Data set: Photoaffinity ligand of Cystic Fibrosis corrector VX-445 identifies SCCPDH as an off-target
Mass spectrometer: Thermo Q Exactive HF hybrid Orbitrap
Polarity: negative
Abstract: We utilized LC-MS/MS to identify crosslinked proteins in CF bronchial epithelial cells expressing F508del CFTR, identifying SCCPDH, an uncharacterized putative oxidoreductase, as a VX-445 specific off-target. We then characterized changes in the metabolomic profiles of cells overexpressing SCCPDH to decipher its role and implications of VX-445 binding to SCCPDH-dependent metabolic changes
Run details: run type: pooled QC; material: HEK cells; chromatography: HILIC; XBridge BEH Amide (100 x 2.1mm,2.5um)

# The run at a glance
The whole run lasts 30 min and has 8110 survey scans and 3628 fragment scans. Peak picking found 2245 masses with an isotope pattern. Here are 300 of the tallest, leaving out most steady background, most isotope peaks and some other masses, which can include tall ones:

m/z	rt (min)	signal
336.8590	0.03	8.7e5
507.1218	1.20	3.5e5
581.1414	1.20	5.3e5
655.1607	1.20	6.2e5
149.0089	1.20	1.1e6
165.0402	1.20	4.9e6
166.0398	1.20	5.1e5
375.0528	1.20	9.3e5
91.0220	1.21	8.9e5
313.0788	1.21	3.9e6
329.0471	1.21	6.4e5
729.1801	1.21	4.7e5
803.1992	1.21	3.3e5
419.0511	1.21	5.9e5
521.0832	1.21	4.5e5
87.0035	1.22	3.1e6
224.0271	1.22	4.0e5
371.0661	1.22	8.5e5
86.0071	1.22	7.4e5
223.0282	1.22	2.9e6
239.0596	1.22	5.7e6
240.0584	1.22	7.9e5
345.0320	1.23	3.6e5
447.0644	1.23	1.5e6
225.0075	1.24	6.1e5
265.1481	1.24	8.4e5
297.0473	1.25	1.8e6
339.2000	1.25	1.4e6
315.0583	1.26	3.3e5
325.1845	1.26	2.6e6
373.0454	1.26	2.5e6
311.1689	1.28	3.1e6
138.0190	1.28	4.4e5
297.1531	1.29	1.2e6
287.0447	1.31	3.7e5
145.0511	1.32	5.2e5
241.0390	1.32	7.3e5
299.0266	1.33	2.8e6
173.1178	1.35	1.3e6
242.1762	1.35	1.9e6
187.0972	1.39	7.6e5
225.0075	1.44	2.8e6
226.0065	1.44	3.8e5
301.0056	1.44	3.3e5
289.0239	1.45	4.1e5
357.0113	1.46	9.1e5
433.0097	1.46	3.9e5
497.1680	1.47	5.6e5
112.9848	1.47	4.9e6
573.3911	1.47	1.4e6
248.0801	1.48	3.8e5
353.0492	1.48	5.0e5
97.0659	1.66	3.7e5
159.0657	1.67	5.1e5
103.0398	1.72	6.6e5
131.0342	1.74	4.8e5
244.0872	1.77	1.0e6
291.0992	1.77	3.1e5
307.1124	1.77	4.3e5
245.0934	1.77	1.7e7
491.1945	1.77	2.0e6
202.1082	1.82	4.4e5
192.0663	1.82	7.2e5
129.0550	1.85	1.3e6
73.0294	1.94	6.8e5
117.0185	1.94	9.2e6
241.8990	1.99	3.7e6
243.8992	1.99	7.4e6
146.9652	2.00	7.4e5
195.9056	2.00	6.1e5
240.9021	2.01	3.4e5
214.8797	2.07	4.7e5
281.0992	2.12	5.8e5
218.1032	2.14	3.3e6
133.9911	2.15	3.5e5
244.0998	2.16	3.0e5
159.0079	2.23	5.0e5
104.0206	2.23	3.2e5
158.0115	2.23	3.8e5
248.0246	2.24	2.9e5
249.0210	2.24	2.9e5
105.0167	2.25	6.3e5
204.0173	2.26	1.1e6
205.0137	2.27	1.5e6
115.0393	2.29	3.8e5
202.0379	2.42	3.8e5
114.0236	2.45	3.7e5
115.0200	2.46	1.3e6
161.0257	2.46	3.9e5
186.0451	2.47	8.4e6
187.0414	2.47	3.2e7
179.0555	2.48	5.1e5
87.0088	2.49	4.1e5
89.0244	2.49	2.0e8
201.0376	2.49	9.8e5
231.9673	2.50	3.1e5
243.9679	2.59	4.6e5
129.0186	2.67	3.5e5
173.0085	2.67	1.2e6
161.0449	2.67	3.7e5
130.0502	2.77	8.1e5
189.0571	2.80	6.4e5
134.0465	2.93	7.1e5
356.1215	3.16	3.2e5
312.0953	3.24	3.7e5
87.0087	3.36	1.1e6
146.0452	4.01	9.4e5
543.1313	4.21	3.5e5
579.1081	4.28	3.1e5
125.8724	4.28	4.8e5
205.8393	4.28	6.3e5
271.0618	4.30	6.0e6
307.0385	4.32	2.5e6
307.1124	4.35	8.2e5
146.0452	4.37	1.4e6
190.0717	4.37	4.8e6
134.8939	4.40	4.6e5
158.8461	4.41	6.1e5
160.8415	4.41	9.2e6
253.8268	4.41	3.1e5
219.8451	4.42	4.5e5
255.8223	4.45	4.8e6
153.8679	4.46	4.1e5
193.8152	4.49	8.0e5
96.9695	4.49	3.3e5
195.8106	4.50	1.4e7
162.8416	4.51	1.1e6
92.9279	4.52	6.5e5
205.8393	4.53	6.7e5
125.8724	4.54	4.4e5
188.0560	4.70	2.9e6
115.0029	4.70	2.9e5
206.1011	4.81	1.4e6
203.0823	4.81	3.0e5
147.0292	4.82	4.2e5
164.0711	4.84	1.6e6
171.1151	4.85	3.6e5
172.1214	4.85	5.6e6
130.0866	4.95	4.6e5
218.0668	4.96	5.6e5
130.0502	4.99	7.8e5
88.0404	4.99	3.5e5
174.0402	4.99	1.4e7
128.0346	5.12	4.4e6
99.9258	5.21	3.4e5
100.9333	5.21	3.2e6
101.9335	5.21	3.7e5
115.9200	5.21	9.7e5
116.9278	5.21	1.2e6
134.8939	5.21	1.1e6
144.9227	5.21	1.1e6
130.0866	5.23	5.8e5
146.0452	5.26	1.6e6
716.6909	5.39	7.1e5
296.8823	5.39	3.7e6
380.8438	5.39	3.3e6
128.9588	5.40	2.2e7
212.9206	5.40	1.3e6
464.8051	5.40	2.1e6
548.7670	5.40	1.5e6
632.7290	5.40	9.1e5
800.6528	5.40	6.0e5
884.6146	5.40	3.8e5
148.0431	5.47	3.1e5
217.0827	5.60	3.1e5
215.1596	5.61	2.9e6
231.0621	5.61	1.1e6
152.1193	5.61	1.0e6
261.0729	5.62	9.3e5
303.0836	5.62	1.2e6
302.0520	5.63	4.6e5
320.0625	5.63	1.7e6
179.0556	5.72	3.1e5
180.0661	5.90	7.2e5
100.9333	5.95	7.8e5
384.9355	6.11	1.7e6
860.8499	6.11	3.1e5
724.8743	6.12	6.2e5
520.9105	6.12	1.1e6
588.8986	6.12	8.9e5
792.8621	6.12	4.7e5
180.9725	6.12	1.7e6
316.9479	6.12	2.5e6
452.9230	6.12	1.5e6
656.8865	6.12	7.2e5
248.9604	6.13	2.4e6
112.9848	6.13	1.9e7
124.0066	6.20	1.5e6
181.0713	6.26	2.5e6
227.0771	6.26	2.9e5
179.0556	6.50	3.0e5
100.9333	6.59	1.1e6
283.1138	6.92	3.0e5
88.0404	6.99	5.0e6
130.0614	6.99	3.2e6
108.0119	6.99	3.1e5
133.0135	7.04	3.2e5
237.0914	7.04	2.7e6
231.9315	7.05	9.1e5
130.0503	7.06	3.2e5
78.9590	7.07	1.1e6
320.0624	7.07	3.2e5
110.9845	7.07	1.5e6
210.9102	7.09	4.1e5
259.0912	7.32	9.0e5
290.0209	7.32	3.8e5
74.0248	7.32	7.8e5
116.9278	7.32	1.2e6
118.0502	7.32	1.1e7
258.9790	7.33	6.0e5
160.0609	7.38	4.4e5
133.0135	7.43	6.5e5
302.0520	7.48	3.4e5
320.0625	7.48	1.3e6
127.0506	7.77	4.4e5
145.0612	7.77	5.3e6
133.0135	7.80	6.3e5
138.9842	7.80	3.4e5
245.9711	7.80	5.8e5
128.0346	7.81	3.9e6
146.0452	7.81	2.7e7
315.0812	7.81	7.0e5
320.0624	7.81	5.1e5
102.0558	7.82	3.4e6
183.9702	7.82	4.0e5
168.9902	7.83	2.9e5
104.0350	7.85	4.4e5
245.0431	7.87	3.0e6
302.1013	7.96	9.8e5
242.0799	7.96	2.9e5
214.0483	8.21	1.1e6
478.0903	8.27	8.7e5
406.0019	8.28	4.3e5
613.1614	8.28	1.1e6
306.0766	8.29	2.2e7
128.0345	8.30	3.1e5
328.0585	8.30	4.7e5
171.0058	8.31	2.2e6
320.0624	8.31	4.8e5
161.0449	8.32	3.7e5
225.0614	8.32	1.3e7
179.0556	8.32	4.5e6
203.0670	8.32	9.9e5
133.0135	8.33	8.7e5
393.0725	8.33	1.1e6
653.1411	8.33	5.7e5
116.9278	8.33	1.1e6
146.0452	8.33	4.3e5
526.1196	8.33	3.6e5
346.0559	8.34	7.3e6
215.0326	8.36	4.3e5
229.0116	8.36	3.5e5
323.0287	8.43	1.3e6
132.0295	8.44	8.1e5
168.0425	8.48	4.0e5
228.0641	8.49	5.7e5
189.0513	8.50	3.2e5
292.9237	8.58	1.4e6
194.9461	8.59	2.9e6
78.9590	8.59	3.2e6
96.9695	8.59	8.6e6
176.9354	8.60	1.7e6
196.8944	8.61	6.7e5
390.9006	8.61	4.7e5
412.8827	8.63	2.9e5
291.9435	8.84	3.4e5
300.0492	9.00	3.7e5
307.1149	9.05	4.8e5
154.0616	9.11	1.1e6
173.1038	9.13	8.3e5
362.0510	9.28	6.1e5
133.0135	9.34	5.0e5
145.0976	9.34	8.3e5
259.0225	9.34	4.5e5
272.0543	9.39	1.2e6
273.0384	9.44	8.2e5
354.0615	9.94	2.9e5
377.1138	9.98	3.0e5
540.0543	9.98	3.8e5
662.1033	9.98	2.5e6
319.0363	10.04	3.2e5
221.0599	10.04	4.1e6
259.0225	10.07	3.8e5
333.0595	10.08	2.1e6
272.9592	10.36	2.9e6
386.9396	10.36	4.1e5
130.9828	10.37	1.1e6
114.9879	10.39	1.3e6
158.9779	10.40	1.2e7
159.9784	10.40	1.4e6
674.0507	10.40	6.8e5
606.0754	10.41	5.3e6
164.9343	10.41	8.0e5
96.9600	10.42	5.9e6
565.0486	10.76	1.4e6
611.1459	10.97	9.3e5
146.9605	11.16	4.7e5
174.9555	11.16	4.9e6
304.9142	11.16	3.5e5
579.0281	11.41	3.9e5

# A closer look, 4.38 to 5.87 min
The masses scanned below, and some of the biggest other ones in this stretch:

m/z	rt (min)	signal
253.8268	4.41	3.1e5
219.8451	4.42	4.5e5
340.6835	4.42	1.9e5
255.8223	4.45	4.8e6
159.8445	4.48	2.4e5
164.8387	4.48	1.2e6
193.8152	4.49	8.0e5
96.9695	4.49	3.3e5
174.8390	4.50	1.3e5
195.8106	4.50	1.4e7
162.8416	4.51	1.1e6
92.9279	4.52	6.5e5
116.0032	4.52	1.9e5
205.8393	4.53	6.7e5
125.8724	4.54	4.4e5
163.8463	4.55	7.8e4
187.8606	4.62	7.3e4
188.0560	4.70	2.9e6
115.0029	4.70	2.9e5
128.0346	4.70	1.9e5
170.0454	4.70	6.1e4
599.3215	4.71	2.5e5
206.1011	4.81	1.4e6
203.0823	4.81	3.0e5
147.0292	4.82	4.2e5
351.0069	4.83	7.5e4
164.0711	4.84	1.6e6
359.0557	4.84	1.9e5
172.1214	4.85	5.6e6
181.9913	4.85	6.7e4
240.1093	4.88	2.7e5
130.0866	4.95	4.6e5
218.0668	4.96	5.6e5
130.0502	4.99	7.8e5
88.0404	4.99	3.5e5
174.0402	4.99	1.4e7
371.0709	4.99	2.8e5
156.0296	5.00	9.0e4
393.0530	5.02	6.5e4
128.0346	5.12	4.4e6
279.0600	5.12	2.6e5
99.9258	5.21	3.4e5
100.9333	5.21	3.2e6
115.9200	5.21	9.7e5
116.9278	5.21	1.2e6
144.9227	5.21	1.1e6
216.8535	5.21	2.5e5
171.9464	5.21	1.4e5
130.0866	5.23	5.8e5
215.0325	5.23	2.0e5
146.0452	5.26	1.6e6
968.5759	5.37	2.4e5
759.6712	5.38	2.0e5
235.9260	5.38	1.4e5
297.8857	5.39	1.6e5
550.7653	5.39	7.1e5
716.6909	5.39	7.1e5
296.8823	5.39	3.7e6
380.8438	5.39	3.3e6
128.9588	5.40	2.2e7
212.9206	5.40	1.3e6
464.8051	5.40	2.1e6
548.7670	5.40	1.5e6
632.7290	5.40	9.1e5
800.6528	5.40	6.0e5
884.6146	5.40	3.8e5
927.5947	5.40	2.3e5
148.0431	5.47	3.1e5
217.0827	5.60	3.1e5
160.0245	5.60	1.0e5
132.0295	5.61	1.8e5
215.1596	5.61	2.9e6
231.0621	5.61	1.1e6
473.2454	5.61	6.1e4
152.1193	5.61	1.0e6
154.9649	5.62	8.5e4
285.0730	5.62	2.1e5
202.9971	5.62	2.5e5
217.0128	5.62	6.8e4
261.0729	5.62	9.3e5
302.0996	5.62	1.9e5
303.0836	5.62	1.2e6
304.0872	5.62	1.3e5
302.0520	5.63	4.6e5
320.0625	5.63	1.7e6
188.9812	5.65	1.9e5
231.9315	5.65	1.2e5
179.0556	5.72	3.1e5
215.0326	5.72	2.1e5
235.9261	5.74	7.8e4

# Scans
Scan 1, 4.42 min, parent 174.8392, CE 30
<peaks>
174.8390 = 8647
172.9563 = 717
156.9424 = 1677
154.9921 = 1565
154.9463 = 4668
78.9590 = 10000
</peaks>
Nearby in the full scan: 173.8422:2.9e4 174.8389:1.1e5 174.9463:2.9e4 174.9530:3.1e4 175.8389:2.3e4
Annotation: Reads as inorganic or metal-containing ion. Estimated probability 0.80.

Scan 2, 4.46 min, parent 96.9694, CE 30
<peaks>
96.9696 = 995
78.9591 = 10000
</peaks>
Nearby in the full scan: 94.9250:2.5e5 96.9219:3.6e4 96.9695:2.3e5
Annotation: Ion formula probably CH2ClO3-. This scan alone may not settle the call. Estimated probability 0.89.
Structure candidates for CH3ClO3 [M-H]-, most likely first:
- chloromethanetriol, OC(O)(O)Cl, p=0.18
- other, p=0.82
Annotated peaks:
- 96.9696: CH2ClO3- (precursor)
- 78.9591: CClO2- (loss of H2O)

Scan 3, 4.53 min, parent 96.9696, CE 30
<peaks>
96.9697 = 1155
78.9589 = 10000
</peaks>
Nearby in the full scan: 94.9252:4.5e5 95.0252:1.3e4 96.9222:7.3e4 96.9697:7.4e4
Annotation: Ion formula CH2ClO3-; adduct and structure open. Estimated probability 0.91.
Structure candidates for CH3ClO3 [M-H]-, most likely first:
- chloromethanetriol, OC(O)(O)Cl, p=0.22
- other, p=0.78
Annotated peaks:
- 96.9697: CH2ClO3- (precursor)
- 78.9589: CClO2- (loss of H2O)

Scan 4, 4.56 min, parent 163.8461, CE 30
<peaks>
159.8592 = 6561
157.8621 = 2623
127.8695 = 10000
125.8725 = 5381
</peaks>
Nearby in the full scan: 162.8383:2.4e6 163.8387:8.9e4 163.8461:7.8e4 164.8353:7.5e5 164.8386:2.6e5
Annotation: Reads as inorganic or metal-containing ion. Estimated probability 0.65. The spectrum may be mixed.

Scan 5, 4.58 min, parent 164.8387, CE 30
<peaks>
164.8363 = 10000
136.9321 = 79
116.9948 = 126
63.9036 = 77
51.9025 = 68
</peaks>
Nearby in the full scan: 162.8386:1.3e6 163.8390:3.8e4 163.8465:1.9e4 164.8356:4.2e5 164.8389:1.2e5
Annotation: Reads as inorganic or metal-containing ion. Estimated probability 0.65. The spectrum may be mixed.

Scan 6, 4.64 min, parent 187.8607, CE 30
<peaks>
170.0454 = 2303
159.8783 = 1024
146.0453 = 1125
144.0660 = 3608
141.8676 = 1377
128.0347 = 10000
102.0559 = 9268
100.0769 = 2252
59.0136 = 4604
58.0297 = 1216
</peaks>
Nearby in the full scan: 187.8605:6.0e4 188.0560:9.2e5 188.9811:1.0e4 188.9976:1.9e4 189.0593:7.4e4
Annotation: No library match. No confident formula. The spectrum may be mixed.

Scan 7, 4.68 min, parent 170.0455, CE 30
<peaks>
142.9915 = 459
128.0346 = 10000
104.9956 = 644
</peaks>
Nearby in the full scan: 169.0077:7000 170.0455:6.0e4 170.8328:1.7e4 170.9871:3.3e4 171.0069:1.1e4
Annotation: Likely formula C7H9NO4 ([M-H]-, ion C7H8NO4-). Estimated probability 0.71.
Annotated peaks:
- 128.0346: C5H6NO3- (loss of C2H2O)

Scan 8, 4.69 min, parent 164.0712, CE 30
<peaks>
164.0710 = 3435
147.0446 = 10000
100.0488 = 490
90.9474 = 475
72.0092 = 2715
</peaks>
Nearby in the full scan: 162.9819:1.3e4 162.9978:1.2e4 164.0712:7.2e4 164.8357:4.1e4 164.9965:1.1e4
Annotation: Ion formula C9H10NO2-; adduct and structure open. Estimated probability 0.99.
Annotated peaks:
- 164.0710: C9H10NO2- (precursor)
- 147.0446: C9H7O2- (loss of NH3)
- 72.0092: C2H2NO2- (loss of C7H8)

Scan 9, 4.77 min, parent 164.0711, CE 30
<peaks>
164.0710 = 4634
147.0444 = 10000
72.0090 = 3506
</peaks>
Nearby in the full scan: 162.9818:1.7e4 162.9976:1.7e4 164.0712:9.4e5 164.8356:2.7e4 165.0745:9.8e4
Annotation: Best structure, with high confidence: Phenylalanine, NC(Cc1ccccc1)C(=O)O (C9H11NO2, [M-H]-). Estimated probability 0.97.
Structure candidates for C9H11NO2 [M-H]-, most likely first:
- Phenylalanine, NC(Cc1ccccc1)C(=O)O, p=0.97
- other, p=0.03
Annotated peaks:
- 164.0710: C9H10NO2- (precursor)
- 147.0444: C9H7O2- (loss of NH3)
- 72.0090: C2H2NO2- (loss of C7H8)

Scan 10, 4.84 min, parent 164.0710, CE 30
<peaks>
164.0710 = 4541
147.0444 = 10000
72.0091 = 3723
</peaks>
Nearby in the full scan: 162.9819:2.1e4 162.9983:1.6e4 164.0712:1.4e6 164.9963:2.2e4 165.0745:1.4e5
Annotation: Best structure, with high confidence: Phenylalanine, NC(Cc1ccccc1)C(=O)O (C9H11NO2, [M-H]-). Estimated probability 0.97.
Structure candidates for C9H11NO2 [M-H]-, most likely first:
- Phenylalanine, NC(Cc1ccccc1)C(=O)O, p=0.97
- other, p=0.03
Annotated peaks:
- 164.0710: C9H10NO2- (precursor)
- 147.0444: C9H7O2- (loss of NH3)
- 72.0091: C2H2NO2- (loss of C7H8)

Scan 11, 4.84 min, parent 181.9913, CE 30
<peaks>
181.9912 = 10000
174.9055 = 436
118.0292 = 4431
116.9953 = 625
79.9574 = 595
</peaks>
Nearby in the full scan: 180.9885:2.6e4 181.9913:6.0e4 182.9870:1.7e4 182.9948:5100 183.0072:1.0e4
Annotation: Likely formula C7H5NO3S ([M-H]-, ion C7H4NO3S-). Estimated probability 0.98.
Structure candidates for C7H5NO3S [M-H]-, most likely first:
- Saccharin, O=C1NS(=O)(=O)c2ccccc21, p=0.11
- other, p=0.89
Annotated peaks:
- 181.9912: C7H4NO3S- (precursor)
- 118.0292: C7H4NO- (loss of O2S)

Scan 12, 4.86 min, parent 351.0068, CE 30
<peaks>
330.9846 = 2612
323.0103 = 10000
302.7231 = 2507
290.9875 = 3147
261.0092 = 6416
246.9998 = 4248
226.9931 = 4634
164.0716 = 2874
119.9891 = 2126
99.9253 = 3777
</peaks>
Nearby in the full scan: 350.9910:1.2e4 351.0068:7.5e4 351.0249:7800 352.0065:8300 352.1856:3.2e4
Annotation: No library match. Candidate ion formulas, none certain: C9H11N4O7S2- 0.16.

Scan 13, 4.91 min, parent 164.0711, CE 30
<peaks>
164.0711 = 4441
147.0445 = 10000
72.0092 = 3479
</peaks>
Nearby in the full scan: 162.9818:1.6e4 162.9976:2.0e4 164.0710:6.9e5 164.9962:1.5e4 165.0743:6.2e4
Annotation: Best structure, with high confidence: Phenylalanine, NC(Cc1ccccc1)C(=O)O (C9H11NO2, [M-H]-). Estimated probability 0.97.
Structure candidates for C9H11NO2 [M-H]-, most likely first:
- Phenylalanine, NC(Cc1ccccc1)C(=O)O, p=0.97
- other, p=0.03
Annotated peaks:
- 164.0711: C9H10NO2- (precursor)
- 147.0445: C9H7O2- (loss of NH3)
- 72.0092: C2H2NO2- (loss of C7H8)

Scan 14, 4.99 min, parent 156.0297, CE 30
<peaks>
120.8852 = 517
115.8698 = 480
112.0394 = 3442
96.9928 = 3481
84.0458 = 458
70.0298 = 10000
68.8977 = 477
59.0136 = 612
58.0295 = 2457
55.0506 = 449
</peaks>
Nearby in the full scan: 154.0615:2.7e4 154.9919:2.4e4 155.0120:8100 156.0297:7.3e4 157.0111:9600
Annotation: Ion formula C6H6NO4-; adduct and structure open. Estimated probability 1.00.
Annotated peaks:
- 112.0394: C5H6NO2- (loss of CO2)
- 96.9928: C4HO3- (loss of C2H5NO)
- 84.0458: C4H6NO- (loss of C2O3)
- 70.0298: C3H4NO- (loss of C3H2O3)
- 59.0136: C2H3O2- (loss of C4H3NO2)
- 58.0295: C2H4NO- (loss of C4H2O3)

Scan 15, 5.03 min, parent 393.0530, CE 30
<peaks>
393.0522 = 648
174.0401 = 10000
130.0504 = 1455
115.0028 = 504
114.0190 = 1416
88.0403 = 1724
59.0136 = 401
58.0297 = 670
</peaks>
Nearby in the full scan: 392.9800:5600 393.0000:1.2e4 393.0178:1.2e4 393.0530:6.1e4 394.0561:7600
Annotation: Formula C11H14N4O12 ([M-H]-), rings plus double bonds: 7. No structure assigned.
Annotated peaks:
- 393.0522: C11H13N4O12- (precursor)
- 174.0401: C6H8NO5-
- 130.0504: C5H8NO3-
- 115.0028: C4H3O4-
- 114.0190: C4H4NO3-
- 88.0403: C3H6NO2-
- 59.0136: C2H3O2-
- 58.0297: C2H4NO-

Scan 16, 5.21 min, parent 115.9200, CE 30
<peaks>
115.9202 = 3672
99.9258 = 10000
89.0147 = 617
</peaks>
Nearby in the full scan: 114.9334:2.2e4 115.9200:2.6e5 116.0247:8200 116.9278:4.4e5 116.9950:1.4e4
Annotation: Reads as inorganic or metal-containing ion. Estimated probability 0.80.

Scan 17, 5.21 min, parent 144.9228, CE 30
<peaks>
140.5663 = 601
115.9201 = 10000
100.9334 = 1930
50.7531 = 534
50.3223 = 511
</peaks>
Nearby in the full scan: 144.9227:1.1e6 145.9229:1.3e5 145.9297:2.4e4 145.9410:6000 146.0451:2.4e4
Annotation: Reads as inorganic or metal-containing ion. Estimated probability 0.80.

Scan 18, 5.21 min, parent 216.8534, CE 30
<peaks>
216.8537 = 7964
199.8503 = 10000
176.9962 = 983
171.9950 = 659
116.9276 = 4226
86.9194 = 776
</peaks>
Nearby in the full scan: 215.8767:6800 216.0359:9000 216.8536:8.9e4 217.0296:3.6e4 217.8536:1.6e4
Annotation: Reads as inorganic or metal-containing ion. Estimated probability 0.65.

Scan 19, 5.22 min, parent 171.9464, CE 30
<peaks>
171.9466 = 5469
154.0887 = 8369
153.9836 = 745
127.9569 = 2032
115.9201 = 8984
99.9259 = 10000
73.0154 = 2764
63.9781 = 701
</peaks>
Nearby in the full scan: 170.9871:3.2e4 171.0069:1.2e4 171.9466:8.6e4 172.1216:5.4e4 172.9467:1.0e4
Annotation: Reads as inorganic or metal-containing ion. Estimated probability 0.80.

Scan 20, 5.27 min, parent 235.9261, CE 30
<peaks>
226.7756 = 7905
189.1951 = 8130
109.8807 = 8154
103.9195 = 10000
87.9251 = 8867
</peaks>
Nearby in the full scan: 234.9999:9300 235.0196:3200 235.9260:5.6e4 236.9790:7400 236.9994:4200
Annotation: Reads as inorganic or metal-containing ion. Estimated probability 0.65.

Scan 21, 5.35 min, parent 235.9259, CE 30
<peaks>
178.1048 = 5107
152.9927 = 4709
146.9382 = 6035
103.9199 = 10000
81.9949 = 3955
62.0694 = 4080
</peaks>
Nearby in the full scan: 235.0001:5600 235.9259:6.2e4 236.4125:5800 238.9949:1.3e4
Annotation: Reads as inorganic or metal-containing ion. This scan alone may not settle the call. Estimated probability 0.78.

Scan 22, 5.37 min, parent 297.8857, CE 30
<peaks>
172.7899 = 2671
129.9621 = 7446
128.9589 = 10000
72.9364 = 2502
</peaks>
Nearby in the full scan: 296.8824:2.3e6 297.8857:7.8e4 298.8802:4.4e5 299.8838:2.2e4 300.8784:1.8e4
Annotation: Reads as inorganic or metal-containing ion. Estimated probability 0.65.

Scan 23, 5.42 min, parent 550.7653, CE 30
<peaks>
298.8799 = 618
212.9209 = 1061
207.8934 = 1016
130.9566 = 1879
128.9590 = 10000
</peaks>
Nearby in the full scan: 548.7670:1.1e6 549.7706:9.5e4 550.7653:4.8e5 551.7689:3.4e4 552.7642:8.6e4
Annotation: Reads as inorganic or metal-containing ion. Estimated probability 0.80.

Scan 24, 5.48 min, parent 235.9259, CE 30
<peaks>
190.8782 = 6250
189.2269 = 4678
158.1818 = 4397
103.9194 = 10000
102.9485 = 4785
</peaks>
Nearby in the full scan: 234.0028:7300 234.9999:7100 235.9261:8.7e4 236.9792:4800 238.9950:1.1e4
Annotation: Reads as inorganic or metal-containing ion. Estimated probability 0.65.

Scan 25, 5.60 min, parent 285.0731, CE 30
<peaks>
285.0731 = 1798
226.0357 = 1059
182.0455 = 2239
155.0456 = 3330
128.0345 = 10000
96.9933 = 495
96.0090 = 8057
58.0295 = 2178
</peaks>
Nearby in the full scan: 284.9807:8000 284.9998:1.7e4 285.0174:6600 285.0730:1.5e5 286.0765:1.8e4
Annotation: Ion formula C11H13N2O7-; adduct and structure open. Estimated probability 1.00.
Annotated peaks:
- 285.0731: C11H13N2O7- (precursor)
- 226.0357: C9H8NO6- (loss of C2H5NO)
- 182.0455: C8H8NO4-
- 155.0456: C6H7N2O3-
- 128.0345: C5H6NO3-
- 96.9933: C4HO3-
- 96.0090: C4H2NO2-
- 58.0295: C2H4NO-

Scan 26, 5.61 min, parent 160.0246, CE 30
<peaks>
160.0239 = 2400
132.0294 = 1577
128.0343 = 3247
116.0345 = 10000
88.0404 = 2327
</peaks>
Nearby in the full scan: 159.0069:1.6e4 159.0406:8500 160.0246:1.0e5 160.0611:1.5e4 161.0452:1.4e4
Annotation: Likely formula C5H7NO5 ([M-H]-, ion C5H6NO5-). Estimated probability 0.97.
Structure candidates for C5H7NO5 [M-H]-, most likely first:
- 2-(oxaloamino)propanoic acid, CC(NC(=O)C(=O)O)C(=O)O, p=0.12
- N-Formyl-aspartic acid, O=CNC(CC(=O)O)C(=O)O, p=0.09
- other, p=0.79
Annotated peaks:
- 160.0239: C5H6NO5- (precursor)
- 132.0294: C4H6NO4- (loss of CO)
- 116.0345: C4H6NO3- (loss of CO2)
- 88.0404: C3H6NO2- (loss of C2O3)

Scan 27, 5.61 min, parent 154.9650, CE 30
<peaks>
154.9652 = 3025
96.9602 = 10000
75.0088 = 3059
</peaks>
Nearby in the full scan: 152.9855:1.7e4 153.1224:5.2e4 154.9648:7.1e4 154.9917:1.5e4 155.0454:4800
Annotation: Likely formula C2H4O6S ([M-H]-, ion C2H3O6S-). Estimated probability 0.90.
Annotated peaks:
- 154.9652: C2H3O6S- (precursor)
- 96.9602: HO4S- (loss of C2H2O2)
- 75.0088: C2H3O3- (loss of SO3)

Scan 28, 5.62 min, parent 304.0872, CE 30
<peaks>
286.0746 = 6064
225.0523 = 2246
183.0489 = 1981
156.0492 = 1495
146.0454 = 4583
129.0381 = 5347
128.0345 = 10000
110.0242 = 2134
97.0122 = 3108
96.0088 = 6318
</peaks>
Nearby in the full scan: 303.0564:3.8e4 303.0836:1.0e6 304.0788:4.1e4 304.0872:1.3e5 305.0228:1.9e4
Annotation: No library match. No confident formula.

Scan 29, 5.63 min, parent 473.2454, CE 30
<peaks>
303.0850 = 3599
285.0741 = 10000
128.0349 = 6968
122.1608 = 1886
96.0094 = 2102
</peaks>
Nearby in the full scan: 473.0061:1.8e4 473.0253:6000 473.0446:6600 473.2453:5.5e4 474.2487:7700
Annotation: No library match. No confident formula.

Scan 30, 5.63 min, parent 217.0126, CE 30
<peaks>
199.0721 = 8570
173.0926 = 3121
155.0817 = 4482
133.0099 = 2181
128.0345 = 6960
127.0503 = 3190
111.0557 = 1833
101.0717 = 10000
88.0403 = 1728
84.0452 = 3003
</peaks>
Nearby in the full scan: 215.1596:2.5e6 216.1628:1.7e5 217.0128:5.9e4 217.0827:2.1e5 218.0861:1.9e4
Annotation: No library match. No confident formula. The spectrum may be mixed.

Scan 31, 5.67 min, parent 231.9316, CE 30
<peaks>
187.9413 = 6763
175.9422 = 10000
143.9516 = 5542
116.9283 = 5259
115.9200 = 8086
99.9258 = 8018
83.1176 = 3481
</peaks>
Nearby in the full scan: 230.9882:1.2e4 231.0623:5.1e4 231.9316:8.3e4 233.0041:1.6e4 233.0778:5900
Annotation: Reads as inorganic or metal-containing ion. Estimated probability 0.80.

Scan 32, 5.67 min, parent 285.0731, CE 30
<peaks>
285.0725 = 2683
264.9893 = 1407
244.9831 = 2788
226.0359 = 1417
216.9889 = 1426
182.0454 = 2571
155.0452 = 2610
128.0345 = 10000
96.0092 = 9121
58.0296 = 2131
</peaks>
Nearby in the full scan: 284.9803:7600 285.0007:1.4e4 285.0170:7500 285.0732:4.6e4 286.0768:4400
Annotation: Ion formula C11H13N2O7-; adduct and structure open. Estimated probability 1.00. Class: Carboxylic acids and derivatives.
Annotated peaks:
- 285.0725: C11H13N2O7- (precursor)
- 226.0359: C9H8NO6- (loss of C2H5NO)
- 182.0454: C8H8NO4-
- 155.0452: C6H7N2O3-
- 128.0345: C5H6NO3-
- 96.0092: C4H2NO2-
- 58.0296: C2H4NO-

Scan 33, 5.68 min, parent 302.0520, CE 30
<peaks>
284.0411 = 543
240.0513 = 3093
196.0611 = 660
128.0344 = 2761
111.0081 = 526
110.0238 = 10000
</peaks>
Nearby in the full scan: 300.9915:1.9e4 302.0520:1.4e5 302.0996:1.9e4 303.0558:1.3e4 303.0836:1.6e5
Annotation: Likely formula C11H13NO9 ([M-H]-, ion C11H12NO9-). Estimated probability 0.98.
Structure candidates for C11H13NO9 [M-H]-, most likely first:
- O=C(O)CCC(C(=O)O)N1C(=O)CC(O)(CC(=O)O)C1=O, p=0.12
- O=C(O)C=C(CC(=O)NC(CCC(=O)O)C(=O)O)C(=O)O (in silico), p=0.11
- other, p=0.77
Annotated peaks:
- 284.0411: C11H10NO8- (loss of H2O)
- 240.0513: C10H10NO6- (loss of CH2O3)
- 196.0611: C9H10NO4-
- 128.0344: C5H6NO3-
- 111.0081: C5H3O3-
- 110.0238: C5H4NO2-

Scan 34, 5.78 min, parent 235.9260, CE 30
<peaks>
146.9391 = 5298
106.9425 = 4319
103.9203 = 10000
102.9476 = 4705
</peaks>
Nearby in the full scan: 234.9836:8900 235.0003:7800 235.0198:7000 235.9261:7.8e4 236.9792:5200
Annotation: Reads as inorganic or metal-containing ion. Estimated probability 0.65.

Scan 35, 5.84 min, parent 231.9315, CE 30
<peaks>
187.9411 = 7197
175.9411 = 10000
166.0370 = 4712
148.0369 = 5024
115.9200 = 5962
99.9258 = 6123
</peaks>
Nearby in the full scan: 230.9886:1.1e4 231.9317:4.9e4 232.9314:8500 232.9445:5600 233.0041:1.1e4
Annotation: Reads as inorganic or metal-containing ion. Estimated probability 0.65.

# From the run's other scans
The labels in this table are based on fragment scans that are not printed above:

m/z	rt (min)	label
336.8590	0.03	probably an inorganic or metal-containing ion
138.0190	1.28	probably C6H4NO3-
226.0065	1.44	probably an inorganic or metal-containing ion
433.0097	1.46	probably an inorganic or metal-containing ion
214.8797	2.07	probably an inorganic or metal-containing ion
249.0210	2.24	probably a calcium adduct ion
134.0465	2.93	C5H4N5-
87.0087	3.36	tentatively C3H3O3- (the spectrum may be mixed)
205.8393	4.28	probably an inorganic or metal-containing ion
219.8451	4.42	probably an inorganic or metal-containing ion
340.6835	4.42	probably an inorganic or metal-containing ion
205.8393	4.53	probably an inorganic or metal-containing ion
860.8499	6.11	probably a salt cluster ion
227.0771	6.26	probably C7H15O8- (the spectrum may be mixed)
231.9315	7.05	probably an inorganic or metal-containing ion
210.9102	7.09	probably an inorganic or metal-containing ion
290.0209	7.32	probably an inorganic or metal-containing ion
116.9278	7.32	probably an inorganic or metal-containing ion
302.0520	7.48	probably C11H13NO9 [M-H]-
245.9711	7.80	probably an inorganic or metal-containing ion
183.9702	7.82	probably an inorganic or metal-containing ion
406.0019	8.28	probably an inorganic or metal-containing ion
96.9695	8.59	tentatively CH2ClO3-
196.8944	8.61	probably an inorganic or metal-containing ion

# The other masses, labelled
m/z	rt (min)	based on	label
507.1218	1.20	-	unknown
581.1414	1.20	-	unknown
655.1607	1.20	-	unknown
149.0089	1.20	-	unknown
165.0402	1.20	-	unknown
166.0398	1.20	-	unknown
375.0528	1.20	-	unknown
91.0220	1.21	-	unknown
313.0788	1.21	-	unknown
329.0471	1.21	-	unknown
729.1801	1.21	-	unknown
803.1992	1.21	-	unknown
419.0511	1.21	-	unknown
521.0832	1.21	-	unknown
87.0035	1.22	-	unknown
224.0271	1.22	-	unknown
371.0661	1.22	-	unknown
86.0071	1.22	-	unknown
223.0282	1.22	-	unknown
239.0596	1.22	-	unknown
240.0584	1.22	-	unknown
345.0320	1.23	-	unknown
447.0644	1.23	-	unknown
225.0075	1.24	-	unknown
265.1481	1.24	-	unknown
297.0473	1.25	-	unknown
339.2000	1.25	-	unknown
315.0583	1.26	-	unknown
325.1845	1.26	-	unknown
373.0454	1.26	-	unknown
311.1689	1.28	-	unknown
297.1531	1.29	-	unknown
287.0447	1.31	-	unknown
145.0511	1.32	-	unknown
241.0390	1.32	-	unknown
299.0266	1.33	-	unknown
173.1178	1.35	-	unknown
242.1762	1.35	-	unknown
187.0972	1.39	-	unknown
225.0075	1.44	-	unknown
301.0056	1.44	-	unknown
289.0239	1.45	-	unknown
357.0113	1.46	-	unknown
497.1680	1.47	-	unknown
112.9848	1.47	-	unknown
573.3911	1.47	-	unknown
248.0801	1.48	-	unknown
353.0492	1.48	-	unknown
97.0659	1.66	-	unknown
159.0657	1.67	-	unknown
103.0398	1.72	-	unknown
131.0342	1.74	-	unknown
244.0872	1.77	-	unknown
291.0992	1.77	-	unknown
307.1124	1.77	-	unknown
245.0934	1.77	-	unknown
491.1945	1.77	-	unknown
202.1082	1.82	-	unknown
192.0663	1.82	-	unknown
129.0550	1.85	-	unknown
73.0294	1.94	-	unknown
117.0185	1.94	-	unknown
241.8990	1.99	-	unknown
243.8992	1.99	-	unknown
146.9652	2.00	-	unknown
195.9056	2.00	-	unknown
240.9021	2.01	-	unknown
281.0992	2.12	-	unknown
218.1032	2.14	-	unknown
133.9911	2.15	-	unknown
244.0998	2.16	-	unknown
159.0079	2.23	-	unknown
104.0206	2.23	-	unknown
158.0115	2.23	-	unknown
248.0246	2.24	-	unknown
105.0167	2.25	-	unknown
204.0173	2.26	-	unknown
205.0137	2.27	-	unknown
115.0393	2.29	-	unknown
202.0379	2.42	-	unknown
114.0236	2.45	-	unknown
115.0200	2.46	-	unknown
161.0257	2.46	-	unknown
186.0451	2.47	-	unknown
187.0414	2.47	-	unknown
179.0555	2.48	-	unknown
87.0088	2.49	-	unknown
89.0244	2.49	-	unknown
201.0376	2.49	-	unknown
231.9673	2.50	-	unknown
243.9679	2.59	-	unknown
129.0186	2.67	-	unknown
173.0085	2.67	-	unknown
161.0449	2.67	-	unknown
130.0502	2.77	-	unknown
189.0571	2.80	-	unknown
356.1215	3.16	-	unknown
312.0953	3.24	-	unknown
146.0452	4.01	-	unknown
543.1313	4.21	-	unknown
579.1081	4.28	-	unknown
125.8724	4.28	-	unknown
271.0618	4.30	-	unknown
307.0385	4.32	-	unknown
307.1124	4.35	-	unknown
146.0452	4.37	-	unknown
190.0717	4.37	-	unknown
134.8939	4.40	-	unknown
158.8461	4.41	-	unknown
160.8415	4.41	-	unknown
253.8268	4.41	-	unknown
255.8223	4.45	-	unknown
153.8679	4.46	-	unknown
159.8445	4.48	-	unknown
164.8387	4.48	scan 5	probably an inorganic or metal-containing ion
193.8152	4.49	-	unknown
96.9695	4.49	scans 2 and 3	tentatively CH2ClO3-
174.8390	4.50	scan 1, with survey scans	probably an isotope peak of 172.8418
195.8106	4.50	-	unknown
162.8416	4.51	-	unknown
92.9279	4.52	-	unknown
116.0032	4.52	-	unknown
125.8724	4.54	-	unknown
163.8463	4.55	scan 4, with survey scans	probably an isotope peak of 161.8492
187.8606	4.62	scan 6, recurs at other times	unknown (perhaps background, or a peak's tail)
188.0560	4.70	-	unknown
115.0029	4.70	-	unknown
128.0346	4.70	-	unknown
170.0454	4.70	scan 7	probably C7H9NO4 [M-H]-
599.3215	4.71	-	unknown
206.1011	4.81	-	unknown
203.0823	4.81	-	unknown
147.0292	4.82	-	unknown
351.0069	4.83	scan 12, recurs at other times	unknown (perhaps background, or a peak's tail)
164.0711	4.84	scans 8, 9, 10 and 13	Phenylalanine, C9H11NO2 [M-H]-
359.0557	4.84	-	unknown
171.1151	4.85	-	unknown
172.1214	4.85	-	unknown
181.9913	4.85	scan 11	probably C7H5NO3S [M-H]-
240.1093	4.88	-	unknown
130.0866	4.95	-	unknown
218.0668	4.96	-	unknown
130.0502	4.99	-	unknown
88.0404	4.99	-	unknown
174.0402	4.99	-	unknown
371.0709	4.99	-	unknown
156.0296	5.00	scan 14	C6H6NO4-
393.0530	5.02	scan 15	probably C11H14N4O12 [M-H]-
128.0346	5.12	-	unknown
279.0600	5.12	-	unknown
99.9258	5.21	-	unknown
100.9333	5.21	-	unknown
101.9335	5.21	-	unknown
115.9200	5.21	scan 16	probably an inorganic or metal-containing ion
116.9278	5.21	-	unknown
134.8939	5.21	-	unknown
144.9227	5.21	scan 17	probably an inorganic or metal-containing ion
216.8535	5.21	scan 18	probably an inorganic or metal-containing ion
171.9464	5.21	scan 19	probably an inorganic or metal-containing ion
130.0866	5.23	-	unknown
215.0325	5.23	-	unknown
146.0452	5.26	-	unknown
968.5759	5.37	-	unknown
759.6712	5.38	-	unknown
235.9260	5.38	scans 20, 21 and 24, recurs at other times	probably an inorganic or metal-containing ion (perhaps background, or a peak's tail)
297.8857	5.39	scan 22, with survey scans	probably an isotope peak of 296.8823
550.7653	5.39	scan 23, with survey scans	probably an isotope peak of 548.7670
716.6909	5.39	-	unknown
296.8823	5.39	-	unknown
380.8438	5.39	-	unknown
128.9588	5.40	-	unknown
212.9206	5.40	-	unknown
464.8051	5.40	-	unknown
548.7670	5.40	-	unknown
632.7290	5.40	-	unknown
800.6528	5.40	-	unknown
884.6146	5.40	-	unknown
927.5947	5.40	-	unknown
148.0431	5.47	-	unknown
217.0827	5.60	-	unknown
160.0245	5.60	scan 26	probably C5H7NO5 [M-H]-
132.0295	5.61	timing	probably an in-source fragment of the molecule that gives 160.0245 (C5H7NO5)
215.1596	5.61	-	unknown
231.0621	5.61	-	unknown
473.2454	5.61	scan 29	unknown
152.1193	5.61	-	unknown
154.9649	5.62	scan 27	probably C2H4O6S [M-H]-
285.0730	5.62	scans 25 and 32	C11H13N2O7-
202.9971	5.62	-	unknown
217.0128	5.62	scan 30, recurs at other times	unknown (perhaps background, or a peak's tail)
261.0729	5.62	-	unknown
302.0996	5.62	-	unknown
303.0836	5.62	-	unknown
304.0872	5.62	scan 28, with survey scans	probably an isotope peak of 303.0836
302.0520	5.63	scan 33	probably C11H13NO9 [M-H]-
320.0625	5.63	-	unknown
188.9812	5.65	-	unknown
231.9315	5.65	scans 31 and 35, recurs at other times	probably an inorganic or metal-containing ion (perhaps background, or a peak's tail)
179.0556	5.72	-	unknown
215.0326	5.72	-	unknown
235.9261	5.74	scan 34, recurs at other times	probably an inorganic or metal-containing ion (perhaps background, or a peak's tail)
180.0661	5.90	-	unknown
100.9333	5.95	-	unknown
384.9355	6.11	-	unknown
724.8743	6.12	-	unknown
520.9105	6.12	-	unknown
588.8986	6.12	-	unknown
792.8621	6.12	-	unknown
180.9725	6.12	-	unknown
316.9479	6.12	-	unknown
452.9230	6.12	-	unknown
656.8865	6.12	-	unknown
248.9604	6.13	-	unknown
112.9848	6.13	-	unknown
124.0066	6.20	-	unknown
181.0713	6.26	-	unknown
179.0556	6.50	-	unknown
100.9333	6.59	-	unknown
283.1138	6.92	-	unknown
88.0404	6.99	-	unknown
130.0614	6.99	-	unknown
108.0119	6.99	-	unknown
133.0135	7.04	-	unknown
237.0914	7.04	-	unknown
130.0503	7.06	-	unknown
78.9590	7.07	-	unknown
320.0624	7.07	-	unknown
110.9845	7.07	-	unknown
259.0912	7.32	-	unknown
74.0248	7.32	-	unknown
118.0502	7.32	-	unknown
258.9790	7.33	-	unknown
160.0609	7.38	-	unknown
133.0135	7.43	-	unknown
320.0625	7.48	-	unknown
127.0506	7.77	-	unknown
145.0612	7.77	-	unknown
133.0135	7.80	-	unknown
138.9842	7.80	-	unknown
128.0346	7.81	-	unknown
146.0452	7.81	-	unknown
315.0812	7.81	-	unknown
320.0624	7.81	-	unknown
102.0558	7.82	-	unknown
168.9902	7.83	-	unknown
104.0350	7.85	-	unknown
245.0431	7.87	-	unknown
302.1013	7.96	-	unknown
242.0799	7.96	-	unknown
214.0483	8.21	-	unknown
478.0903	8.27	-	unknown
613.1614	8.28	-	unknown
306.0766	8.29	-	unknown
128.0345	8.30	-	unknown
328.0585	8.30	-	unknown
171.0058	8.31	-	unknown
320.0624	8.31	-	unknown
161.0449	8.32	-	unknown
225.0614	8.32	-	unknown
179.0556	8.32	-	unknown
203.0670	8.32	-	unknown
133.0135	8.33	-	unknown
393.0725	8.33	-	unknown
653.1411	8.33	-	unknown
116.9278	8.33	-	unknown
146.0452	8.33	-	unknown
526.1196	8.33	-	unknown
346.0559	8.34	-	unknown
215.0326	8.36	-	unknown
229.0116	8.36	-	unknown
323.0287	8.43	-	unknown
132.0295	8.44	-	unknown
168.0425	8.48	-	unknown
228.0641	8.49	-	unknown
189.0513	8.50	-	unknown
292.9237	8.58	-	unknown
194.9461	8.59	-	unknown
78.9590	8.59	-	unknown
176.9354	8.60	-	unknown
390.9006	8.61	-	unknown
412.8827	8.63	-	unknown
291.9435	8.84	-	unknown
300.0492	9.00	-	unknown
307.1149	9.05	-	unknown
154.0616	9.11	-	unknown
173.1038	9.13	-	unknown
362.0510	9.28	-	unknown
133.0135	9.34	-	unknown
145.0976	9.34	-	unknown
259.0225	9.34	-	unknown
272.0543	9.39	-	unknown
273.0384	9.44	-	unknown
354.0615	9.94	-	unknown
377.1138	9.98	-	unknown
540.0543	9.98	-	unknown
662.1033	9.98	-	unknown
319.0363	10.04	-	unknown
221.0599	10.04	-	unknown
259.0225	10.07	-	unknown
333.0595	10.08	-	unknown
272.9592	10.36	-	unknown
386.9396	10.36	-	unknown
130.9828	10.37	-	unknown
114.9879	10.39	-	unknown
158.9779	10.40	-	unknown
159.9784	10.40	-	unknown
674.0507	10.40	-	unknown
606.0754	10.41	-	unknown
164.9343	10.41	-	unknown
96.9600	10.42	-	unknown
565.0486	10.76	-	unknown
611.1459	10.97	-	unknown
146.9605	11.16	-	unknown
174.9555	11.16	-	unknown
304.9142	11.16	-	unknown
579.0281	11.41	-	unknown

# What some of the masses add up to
- At 5.60 min, 2 masses probably come from one molecule, C5H7NO5: 160.0245 [M-H]- and 132.0295 fragment.